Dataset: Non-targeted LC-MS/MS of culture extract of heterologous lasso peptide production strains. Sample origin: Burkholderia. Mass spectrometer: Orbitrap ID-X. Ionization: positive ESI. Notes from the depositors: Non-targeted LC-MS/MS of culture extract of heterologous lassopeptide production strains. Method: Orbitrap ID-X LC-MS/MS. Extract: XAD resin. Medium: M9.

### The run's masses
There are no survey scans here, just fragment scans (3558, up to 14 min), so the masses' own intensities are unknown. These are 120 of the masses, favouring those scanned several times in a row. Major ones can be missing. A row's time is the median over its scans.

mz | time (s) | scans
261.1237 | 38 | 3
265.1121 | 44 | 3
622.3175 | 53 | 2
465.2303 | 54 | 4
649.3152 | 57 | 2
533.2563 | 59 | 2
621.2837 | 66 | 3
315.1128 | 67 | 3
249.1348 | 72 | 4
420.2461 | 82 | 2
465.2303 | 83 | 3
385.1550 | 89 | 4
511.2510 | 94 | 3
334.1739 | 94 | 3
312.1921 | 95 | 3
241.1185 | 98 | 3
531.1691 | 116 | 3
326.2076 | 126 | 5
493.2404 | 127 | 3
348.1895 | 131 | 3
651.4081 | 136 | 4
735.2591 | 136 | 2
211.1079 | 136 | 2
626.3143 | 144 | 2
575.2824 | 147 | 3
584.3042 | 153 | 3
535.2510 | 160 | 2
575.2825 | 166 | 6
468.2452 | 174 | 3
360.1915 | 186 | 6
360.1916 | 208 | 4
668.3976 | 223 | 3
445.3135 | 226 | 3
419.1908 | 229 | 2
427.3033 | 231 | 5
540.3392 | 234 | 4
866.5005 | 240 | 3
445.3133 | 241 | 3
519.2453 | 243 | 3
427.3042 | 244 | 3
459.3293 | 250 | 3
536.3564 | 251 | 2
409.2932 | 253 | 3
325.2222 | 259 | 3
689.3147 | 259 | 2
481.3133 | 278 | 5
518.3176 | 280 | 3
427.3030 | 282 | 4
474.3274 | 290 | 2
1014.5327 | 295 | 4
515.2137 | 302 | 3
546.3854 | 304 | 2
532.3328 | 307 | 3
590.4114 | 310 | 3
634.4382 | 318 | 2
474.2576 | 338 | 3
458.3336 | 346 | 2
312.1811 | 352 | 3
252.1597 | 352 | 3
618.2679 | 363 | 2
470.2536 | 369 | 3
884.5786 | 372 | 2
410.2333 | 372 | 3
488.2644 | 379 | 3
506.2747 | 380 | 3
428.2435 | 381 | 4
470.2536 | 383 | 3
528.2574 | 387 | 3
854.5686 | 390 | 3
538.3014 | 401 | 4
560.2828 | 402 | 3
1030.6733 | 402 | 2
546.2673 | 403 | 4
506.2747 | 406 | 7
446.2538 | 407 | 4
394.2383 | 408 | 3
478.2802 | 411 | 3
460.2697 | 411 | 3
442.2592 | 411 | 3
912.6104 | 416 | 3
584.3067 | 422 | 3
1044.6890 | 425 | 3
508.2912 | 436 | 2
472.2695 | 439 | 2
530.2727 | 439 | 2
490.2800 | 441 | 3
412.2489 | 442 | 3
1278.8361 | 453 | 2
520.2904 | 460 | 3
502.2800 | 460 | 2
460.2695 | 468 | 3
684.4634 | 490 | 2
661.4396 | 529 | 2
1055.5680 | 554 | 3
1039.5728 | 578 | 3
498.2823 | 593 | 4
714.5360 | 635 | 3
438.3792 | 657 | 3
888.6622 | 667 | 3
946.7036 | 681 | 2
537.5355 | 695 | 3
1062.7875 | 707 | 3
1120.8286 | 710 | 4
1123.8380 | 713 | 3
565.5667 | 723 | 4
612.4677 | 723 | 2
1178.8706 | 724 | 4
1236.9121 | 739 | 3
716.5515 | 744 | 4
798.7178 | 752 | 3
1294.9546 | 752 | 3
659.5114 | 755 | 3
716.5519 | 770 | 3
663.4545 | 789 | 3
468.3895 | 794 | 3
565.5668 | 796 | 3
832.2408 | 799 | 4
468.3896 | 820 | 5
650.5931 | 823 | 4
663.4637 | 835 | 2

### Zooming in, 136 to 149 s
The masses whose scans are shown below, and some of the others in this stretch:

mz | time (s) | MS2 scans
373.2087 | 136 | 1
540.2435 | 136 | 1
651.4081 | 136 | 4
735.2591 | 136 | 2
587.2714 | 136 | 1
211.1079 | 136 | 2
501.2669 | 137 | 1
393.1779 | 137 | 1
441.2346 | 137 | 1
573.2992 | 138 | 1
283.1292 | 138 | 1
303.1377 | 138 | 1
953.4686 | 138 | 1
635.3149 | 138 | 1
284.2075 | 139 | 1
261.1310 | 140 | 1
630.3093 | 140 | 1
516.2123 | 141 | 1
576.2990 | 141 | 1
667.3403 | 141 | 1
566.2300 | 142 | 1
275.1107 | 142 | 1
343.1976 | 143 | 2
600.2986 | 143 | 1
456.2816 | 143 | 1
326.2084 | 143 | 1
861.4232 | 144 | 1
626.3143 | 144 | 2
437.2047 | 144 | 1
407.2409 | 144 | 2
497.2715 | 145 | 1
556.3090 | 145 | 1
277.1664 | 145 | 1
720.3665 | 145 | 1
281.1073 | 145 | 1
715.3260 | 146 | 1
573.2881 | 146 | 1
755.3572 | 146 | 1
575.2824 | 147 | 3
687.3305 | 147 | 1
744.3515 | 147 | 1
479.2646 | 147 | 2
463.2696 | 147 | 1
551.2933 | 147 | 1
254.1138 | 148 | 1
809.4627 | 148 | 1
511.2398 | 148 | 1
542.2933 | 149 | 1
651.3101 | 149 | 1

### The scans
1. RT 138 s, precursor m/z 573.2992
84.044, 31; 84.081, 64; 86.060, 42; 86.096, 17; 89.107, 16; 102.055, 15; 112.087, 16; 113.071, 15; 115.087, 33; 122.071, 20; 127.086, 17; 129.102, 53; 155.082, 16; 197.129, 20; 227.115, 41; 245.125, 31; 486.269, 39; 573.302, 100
Small ions: 129.102 C6H13N2O+, 127.086 C6H11N2O+, 122.071 C6H8N3+, 115.087 C5H11N2O+, 113.071 C5H9N2O+, 112.087 C5H10N3+, 102.055 C4H8NO2+, 89.107 C4H13N2+, 86.096 C5H12N+, 86.060 C4H8NO+, 84.081 C5H10N+, 84.044 C4H6NO+. Possible markers: 86.096 (leucine or isoleucine immonium), 84.081 (lysine or pipecolate immonium), 84.044 (glutamate or glutamine fragment).

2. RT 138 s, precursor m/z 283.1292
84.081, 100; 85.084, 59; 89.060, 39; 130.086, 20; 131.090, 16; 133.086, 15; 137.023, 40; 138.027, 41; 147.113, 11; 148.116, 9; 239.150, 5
Ion formula probably C13H19N2O5+.
Fragment ions: m/z 84.081 C5H10N+; m/z 89.060 C4H9O2+; m/z 130.086 C6H12NO2+; m/z 137.023 C7H5O3+; m/z 147.113 C6H15N2O2+

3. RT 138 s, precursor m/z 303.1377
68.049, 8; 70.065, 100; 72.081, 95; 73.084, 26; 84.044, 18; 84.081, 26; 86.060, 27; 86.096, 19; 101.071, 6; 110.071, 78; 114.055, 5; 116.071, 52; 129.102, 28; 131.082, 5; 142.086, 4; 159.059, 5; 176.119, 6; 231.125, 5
Small ions: 131.082 C5H11N2O2+, 129.102 C6H13N2O+, 116.071 C5H10NO2+, 110.071 C5H8N3+, 101.071 C4H9N2O+, 86.096 C5H12N+, 86.060 C4H8NO+, 84.081 C5H10N+, 84.044 C4H6NO+, 72.081 C4H10N+, 70.065 C4H8N+, 68.049 C4H6N+. Possible markers: 110.071 (histidine immonium), 86.096 (leucine or isoleucine immonium), 84.081 (lysine or pipecolate immonium).

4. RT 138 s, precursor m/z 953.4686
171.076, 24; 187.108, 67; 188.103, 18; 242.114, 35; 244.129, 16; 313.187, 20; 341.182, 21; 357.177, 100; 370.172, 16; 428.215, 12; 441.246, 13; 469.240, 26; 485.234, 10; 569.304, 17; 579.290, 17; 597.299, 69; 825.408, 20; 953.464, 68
Small ions: 171.076 C7H11N2O3+.

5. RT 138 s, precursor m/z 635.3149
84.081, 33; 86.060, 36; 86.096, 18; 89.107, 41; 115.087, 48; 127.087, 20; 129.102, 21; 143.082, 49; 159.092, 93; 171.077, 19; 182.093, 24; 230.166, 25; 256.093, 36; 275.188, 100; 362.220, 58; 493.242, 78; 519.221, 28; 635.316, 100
Likely formula C28H42N8O9 ([M+H]+, ion C28H43N8O9+). Likely class: Peptidomimetics.
Fragment ions: m/z 84.081 C5H10N+; m/z 86.060 C4H8NO+; m/z 86.096 C5H12N+; m/z 89.107 C4H13N2+; m/z 115.087 C5H11N2O+; m/z 127.087 C6H11N2O+; m/z 129.102 C6H13N2O+; m/z 143.082 C6H11N2O2+; m/z 159.092 C10H11N2+; m/z 171.077 C7H11N2O3+; m/z 182.093 C8H12N3O2+; m/z 230.166 C16H22O+•; m/z 275.188 C17H25NO2+•; m/z 362.220 C20H30N2O4+•; m/z 635.316 C28H43N8O9+ precursor

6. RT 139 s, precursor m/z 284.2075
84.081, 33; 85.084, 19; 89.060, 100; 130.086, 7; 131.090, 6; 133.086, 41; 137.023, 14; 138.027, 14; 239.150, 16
Ion formula probably C12H30NO6+. A better scan would help confirm this.
Fragment ions: m/z 89.060 C4H9O2+

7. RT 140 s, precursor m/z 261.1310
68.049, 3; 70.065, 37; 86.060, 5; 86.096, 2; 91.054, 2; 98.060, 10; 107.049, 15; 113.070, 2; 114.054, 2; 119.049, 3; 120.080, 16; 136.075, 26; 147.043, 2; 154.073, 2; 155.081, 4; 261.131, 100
Small ions: 155.081 C7H11N2O2+, 136.075 C8H10NO+, 120.080 C8H10N+, 114.054 C5H8NO2+, 113.070 C5H9N2O+, 107.049 C7H7O+, 98.060 C5H8NO+, 91.054 C7H7+, 86.060 C4H8NO+, 70.065 C4H8N+, 68.049 C4H6N+. Possible markers: 136.075 (tyrosine immonium), 120.080 (phenylalanine immonium), 70.065 (proline immonium). Candidate ion formulas, none certain: C8H17N6O4+, score 0.29.

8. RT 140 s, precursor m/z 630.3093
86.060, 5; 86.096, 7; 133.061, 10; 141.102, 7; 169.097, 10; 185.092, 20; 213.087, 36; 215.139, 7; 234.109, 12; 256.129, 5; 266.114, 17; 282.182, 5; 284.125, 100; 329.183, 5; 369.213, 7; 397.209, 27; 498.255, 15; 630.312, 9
Likely formula C26H43N7O11 ([M+H]+, ion C26H44N7O11+). A better scan would help confirm this.
Fragment ions: m/z 86.060 C4H8NO+; m/z 86.096 C5H12N+; m/z 133.061 C4H9N2O3+; m/z 141.102 C7H13N2O+; m/z 169.097 C8H13N2O2+; m/z 185.092 C8H13N2O3+; m/z 215.139 C10H19N2O3+; m/z 329.183 C14H25N4O5+; m/z 369.213 C17H29N4O5+; m/z 397.209 C18H29N4O6+; m/z 498.255 C22H36N5O8+; m/z 630.312 C26H44N7O11+ precursor

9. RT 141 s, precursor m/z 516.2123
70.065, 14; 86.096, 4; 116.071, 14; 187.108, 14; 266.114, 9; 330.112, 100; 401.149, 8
Small ions: 116.071 C5H10NO2+, 70.065 C4H8N+.

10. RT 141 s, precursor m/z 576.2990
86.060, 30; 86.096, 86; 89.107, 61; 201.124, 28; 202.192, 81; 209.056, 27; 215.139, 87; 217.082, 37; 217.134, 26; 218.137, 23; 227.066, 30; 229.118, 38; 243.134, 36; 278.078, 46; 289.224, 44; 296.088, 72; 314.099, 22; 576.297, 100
Ion formula probably C26H43N5NaO8+. This ion alone may not settle the call.
Fragment ions: m/z 86.060 C4H8NO+; m/z 86.096 C5H12N+; m/z 89.107 C4H13N2+; m/z 201.124 C9H17N2O3+; m/z 202.192 C10H24N3O+; m/z 209.056 C9H9N2O4+; m/z 215.139 C10H19N2O3+; m/z 217.082 C8H13N2O5+; m/z 217.134 C13H17N2O+; m/z 218.137 C9H17N5Na+; m/z 227.066 C9H11N2O5+; m/z 229.118 C10H17N2O4+; m/z 243.134 C11H19N2O4+; m/z 314.099 C12H16N3O7+; m/z 576.297 C26H43N5NaO8+ precursor

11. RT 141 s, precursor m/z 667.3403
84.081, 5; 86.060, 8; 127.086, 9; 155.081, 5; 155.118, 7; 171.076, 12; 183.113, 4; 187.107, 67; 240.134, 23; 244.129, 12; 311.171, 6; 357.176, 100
Likely formula C29H46N8O10 ([M+H]+, ion C29H47N8O10+). A better scan would help confirm this.
Fragment ions: m/z 84.081 C5H10N+; m/z 86.060 C4H8NO+; m/z 127.086 C6H11N2O+; m/z 155.081 C7H11N2O2+; m/z 155.118 C8H15N2O+; m/z 171.076 C7H11N2O3+; m/z 183.113 C9H15N2O2+; m/z 187.107 C8H15N2O3+; m/z 240.134 C11H18N3O3+; m/z 244.129 C10H18N3O4+

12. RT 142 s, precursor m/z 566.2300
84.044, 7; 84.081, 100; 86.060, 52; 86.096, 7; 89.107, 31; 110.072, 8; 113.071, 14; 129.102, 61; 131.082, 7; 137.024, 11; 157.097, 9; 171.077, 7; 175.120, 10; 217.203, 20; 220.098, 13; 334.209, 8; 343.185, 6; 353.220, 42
Small ions: 171.077 C7H11N2O3+, 157.097 C7H13N2O2+, 129.102 C6H13N2O+, 113.071 C5H9N2O+, 110.072 C5H8N3+, 89.107 C4H13N2+, 86.096 C5H12N+, 86.060 C4H8NO+, 84.081 C5H10N+, 84.044 C4H6NO+. Possible markers: 84.081 (lysine or pipecolate immonium).

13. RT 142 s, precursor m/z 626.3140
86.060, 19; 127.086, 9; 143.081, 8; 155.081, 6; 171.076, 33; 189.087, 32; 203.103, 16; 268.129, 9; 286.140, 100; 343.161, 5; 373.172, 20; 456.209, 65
Ion formula probably C27H44N7O10+.
Fragment ions: m/z 86.060 C4H8NO+; m/z 127.086 C6H11N2O+; m/z 143.081 C6H11N2O2+; m/z 155.081 C7H11N2O2+; m/z 171.076 C7H11N2O3+; m/z 189.087 C7H13N2O4+; m/z 203.103 C8H15N2O4+; m/z 343.161 C14H23N4O6+; m/z 373.172 C15H25N4O7+; m/z 456.209 C19H30N5O8+

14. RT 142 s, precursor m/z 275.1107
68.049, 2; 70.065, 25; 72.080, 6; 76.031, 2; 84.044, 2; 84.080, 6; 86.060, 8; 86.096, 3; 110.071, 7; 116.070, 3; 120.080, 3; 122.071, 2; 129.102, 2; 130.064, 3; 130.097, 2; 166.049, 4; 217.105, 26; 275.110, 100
Small ions: 130.097 C5H12N3O+, 129.102 C6H13N2O+, 122.071 C6H8N3+, 116.070 C5H10NO2+, 110.071 C5H8N3+, 86.096 C5H12N+, 86.060 C4H8NO+, 84.080 C5H10N+, 84.044 C4H6NO+, 72.080 C4H10N+, 70.065 C4H8N+, 68.049 C4H6N+. Possible markers: 110.071 (histidine immonium), 84.080 (lysine or pipecolate immonium), 70.065 (proline immonium).

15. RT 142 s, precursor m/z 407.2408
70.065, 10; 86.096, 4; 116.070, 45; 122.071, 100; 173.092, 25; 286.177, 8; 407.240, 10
Ion formula probably C19H31N6O4+. This ion alone may not settle the call.
Fragment ions: m/z 70.065 C4H8N+; m/z 86.096 C5H12N+; m/z 116.070 C5H10NO2+; m/z 122.071 C6H8N3+; m/z 173.092 C7H13N2O3+; m/z 286.177 C13H24N3O4+; m/z 407.240 C19H31N6O4+ precursor

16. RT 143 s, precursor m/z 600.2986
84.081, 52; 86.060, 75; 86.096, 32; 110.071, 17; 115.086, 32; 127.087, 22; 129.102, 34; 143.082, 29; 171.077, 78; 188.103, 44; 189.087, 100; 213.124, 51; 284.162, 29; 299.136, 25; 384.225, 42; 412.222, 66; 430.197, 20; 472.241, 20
Small ions: 171.077 C7H11N2O3+, 143.082 C6H11N2O2+, 129.102 C6H13N2O+, 127.087 C6H11N2O+, 115.086 C5H11N2O+, 110.071 C5H8N3+, 86.096 C5H12N+, 86.060 C4H8NO+, 84.081 C5H10N+. Possible markers: 110.071 (histidine immonium), 86.096 (leucine or isoleucine immonium), 84.081 (lysine or pipecolate immonium).

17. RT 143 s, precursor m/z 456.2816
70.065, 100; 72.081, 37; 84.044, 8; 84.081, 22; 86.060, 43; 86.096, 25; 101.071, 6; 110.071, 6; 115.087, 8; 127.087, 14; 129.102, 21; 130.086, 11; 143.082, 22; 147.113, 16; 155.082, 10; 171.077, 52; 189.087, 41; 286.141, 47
Ion formula probably C21H38N5O6+.
Fragment ions: m/z 70.065 C4H8N+; m/z 72.081 C4H10N+; m/z 84.044 C4H6NO+; m/z 84.081 C5H10N+; m/z 86.060 C4H8NO+; m/z 86.096 C5H12N+; m/z 101.071 C4H9N2O+; m/z 110.071 C5H8N3+; m/z 115.087 C5H11N2O+; m/z 127.087 C6H11N2O+; m/z 129.102 C6H13N2O+; m/z 130.086 C6H12NO2+; m/z 143.082 C6H11N2O2+; m/z 147.113 C6H15N2O2+; m/z 155.082 C7H11N2O2+; m/z 171.077 C7H11N2O3+; m/z 189.087 C7H13N2O4+; m/z 286.141 C14H22O6+•

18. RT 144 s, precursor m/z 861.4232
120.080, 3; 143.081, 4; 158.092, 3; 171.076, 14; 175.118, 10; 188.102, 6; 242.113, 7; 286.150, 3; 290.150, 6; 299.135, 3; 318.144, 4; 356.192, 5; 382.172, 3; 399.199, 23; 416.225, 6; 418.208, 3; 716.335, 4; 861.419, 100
Small ions: 171.076 C7H11N2O3+, 158.092 C6H12N3O2+.

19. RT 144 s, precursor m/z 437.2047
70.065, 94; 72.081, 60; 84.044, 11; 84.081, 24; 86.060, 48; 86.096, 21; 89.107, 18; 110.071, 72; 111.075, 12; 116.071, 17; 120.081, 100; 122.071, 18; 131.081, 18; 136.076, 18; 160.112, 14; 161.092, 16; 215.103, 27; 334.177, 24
Likely formula C20H28N4O7 ([M+H]+, ion C20H29N4O7+).
Fragment ions: m/z 70.065 C4H8N+; m/z 72.081 C4H10N+; m/z 84.044 C4H6NO+; m/z 84.081 C5H10N+; m/z 86.060 C4H8NO+; m/z 86.096 C5H12N+; m/z 89.107 C4H13N2+; m/z 110.071 C5H8N3+; m/z 116.071 C5H10NO2+; m/z 120.081 C8H10N+; m/z 122.071 C6H8N3+; m/z 131.081 C5H11N2O2+; m/z 136.076 C8H10NO+; m/z 160.112 C11H14N+; m/z 161.092 C6H13N2O3+; m/z 215.103 C9H15N2O4+

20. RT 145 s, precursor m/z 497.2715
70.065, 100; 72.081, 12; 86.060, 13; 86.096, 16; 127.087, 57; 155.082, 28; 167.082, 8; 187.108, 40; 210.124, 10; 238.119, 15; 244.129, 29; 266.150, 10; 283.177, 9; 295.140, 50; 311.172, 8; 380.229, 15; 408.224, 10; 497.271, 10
Ion formula probably C22H37N6O7+. This ion alone may not settle the call.
Fragment ions: m/z 70.065 C4H8N+; m/z 72.081 C4H10N+; m/z 86.060 C4H8NO+; m/z 86.096 C5H12N+; m/z 127.087 C6H11N2O+; m/z 155.082 C7H11N2O2+; m/z 167.082 C8H11N2O2+; m/z 187.108 C8H15N2O3+; m/z 210.124 C10H16N3O2+; m/z 238.119 C11H16N3O3+; m/z 244.129 C10H18N3O4+; m/z 266.150 C13H20N3O3+; m/z 283.177 C13H23N4O3+; m/z 295.140 C13H19N4O4+; m/z 311.172 C14H23N4O4+; m/z 380.229 C18H30N5O4+; m/z 408.224 C19H30N5O5+; m/z 497.271 C22H37N6O7+ precursor

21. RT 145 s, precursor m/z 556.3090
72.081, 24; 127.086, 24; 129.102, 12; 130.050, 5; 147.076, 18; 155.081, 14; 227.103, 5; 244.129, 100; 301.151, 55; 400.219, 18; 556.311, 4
Likely formula C24H41N7O8 ([M+H]+, ion C24H42N7O8+).
Fragment ions: m/z 72.081 C4H10N+; m/z 127.086 C6H11N2O+; m/z 129.102 C6H13N2O+; m/z 130.050 C5H8NO3+; m/z 147.076 C5H11N2O3+; m/z 155.081 C7H11N2O2+; m/z 244.129 C10H18N3O4+; m/z 301.151 C12H21N4O5+; m/z 400.219 C17H30N5O6+; m/z 556.311 C24H42N7O8+ precursor

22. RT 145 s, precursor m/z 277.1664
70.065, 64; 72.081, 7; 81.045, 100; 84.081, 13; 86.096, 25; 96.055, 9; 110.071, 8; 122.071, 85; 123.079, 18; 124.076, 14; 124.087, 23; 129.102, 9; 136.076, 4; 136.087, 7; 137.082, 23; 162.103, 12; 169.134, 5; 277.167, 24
Candidate ion formulas, none certain: C14H21N4O2+, score 0.70. The first would be C14H20N4O2 as [M+H]+. Assuming C14H21N4O2+: assigned ions: 169.134 C9H17N2O+, 162.103 C9H12N3+, 137.082 C6H9N4+, 136.087 C7H10N3+, 136.076 C8H10NO+, 129.102 C6H13N2O+, 124.087 C6H10N3+, 122.071 C6H8N3+, 110.071 C5H8N3+, 96.055 C4H6N3+, 86.096 C5H12N+, 84.081 C5H10N+, 81.045 C4H5N2+, 72.081 C4H10N+, 70.065 C4H8N+.

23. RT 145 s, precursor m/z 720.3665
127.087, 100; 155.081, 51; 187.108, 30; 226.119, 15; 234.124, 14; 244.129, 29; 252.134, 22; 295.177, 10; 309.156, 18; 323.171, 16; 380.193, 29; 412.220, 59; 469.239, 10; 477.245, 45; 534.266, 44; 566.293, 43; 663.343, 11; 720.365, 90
Likely formula C32H49N9O10 ([M+H]+, ion C32H50N9O10+).
Fragment ions: m/z 127.087 C6H11N2O+; m/z 155.081 C7H11N2O2+; m/z 187.108 C8H15N2O3+; m/z 226.119 C10H16N3O3+; m/z 234.124 C12H16N3O2+; m/z 244.129 C10H18N3O4+; m/z 252.134 C12H18N3O3+; m/z 295.177 C14H23N4O3+; m/z 323.171 C15H23N4O4+; m/z 534.266 C24H36N7O7+; m/z 566.293 C25H40N7O8+; m/z 720.365 C32H50N9O10+ precursor
Candidates for C32H49N9O10 [M+H]+, with the chance of each: CC(NC(=O)C1CCCN1C(=O)CNC(=O)C(C)NC(=O)C1CCCN1C(=O)CNC(=O)C1CCCN1C(=O)C1CCCN1C(=O)CN)C(=O)O (in silico), p=0.17; none of these, p=0.83

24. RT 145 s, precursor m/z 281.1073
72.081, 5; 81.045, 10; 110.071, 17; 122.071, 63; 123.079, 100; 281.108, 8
Small ions: 122.071 C6H8N3+, 110.071 C5H8N3+, 81.045 C4H5N2+. Possible markers: 110.071 (histidine immonium). Candidate ion formulas, none certain: C12H17N4O2S+, score 0.46.

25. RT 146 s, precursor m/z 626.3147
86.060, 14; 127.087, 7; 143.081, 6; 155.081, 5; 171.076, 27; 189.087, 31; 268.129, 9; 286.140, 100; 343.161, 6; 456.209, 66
Ion formula probably C27H44N7O10+.
Fragment ions: m/z 86.060 C4H8NO+; m/z 127.087 C6H11N2O+; m/z 143.081 C6H11N2O2+; m/z 155.081 C7H11N2O2+; m/z 171.076 C7H11N2O3+; m/z 189.087 C7H13N2O4+; m/z 343.161 C14H23N4O6+; m/z 456.209 C19H30N5O8+

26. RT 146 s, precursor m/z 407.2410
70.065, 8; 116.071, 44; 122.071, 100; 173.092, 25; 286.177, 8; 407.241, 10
Ion formula probably C19H31N6O4+. This ion alone may not settle the call.
Fragment ions: m/z 70.065 C4H8N+; m/z 116.071 C5H10NO2+; m/z 122.071 C6H8N3+; m/z 173.092 C7H13N2O3+; m/z 286.177 C13H24N3O4+; m/z 407.241 C19H31N6O4+ precursor

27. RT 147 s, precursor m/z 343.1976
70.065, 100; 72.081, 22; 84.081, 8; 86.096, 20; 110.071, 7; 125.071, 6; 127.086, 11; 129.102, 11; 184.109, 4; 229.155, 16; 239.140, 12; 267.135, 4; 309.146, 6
Likely formula C15H26N4O5 ([M+H]+, ion C15H27N4O5+). Likely class: Carboxylic acids and derivatives.
Fragment ions: m/z 70.065 C4H8N+; m/z 72.081 C4H10N+; m/z 84.081 C5H10N+; m/z 86.096 C5H12N+; m/z 110.071 C5H8N3+; m/z 125.071 C6H9N2O+; m/z 127.086 C6H11N2O+; m/z 129.102 C6H13N2O+; m/z 184.109 C8H14N3O2+; m/z 229.155 C11H21N2O3+; m/z 239.140 C12H19N2O3+; m/z 267.135 C13H19N2O4+
Candidates for C15H26N4O5 [M+H]+, with the chance of each: Asn-Ile-Pro, CCC(C)C(NC(=O)C(N)CC(N)=O)C(=O)N1CCCC1C(=O)O, p=0.12; Asn-Leu-Pro, CC(C)CC(NC(=O)C(N)CC(N)=O)C(=O)N1CCCC1C(=O)O, p=0.05; none of these, p=0.83

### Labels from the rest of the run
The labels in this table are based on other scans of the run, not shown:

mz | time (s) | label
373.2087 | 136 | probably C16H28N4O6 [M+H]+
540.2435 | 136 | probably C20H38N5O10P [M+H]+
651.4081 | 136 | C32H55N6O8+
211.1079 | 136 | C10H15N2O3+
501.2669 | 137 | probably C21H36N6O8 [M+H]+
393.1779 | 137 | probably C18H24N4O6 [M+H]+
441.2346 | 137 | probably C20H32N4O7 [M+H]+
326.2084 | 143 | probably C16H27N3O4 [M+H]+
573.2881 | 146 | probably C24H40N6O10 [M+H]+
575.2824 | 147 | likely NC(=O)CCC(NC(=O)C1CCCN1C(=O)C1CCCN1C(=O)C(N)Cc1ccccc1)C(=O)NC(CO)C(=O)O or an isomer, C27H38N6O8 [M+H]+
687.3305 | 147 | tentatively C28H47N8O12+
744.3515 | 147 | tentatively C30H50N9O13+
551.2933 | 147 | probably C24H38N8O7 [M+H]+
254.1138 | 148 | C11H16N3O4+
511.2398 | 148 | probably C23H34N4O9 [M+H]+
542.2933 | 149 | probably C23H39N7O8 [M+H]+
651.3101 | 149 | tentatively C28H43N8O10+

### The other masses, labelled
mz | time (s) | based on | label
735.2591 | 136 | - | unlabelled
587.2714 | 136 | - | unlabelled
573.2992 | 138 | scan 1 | unlabelled
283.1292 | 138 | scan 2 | tentatively C13H19N2O5+
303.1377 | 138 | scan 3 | unlabelled
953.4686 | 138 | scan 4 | unlabelled
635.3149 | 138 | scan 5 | probably C28H42N8O9 [M+H]+
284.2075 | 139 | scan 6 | tentatively C12H30NO6+
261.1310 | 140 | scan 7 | unlabelled
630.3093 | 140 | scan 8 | probably C26H43N7O11 [M+H]+
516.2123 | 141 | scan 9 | unlabelled
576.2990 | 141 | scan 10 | tentatively C26H43N5NaO8+
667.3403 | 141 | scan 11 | probably C29H46N8O10 [M+H]+
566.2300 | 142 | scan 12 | unlabelled
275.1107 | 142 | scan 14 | unlabelled
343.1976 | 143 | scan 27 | probably C15H26N4O5 [M+H]+
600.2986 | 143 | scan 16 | unlabelled
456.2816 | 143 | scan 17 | tentatively C21H38N5O6+
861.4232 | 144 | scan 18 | unlabelled
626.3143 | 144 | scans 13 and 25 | tentatively C27H44N7O10+
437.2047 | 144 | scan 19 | probably C20H28N4O7 [M+H]+
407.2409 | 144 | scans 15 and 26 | tentatively C19H31N6O4+
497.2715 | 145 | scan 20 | tentatively C22H37N6O7+
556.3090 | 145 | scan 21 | probably C24H41N7O8 [M+H]+
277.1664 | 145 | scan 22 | unlabelled
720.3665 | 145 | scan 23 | probably C32H49N9O10 [M+H]+
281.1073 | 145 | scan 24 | unlabelled
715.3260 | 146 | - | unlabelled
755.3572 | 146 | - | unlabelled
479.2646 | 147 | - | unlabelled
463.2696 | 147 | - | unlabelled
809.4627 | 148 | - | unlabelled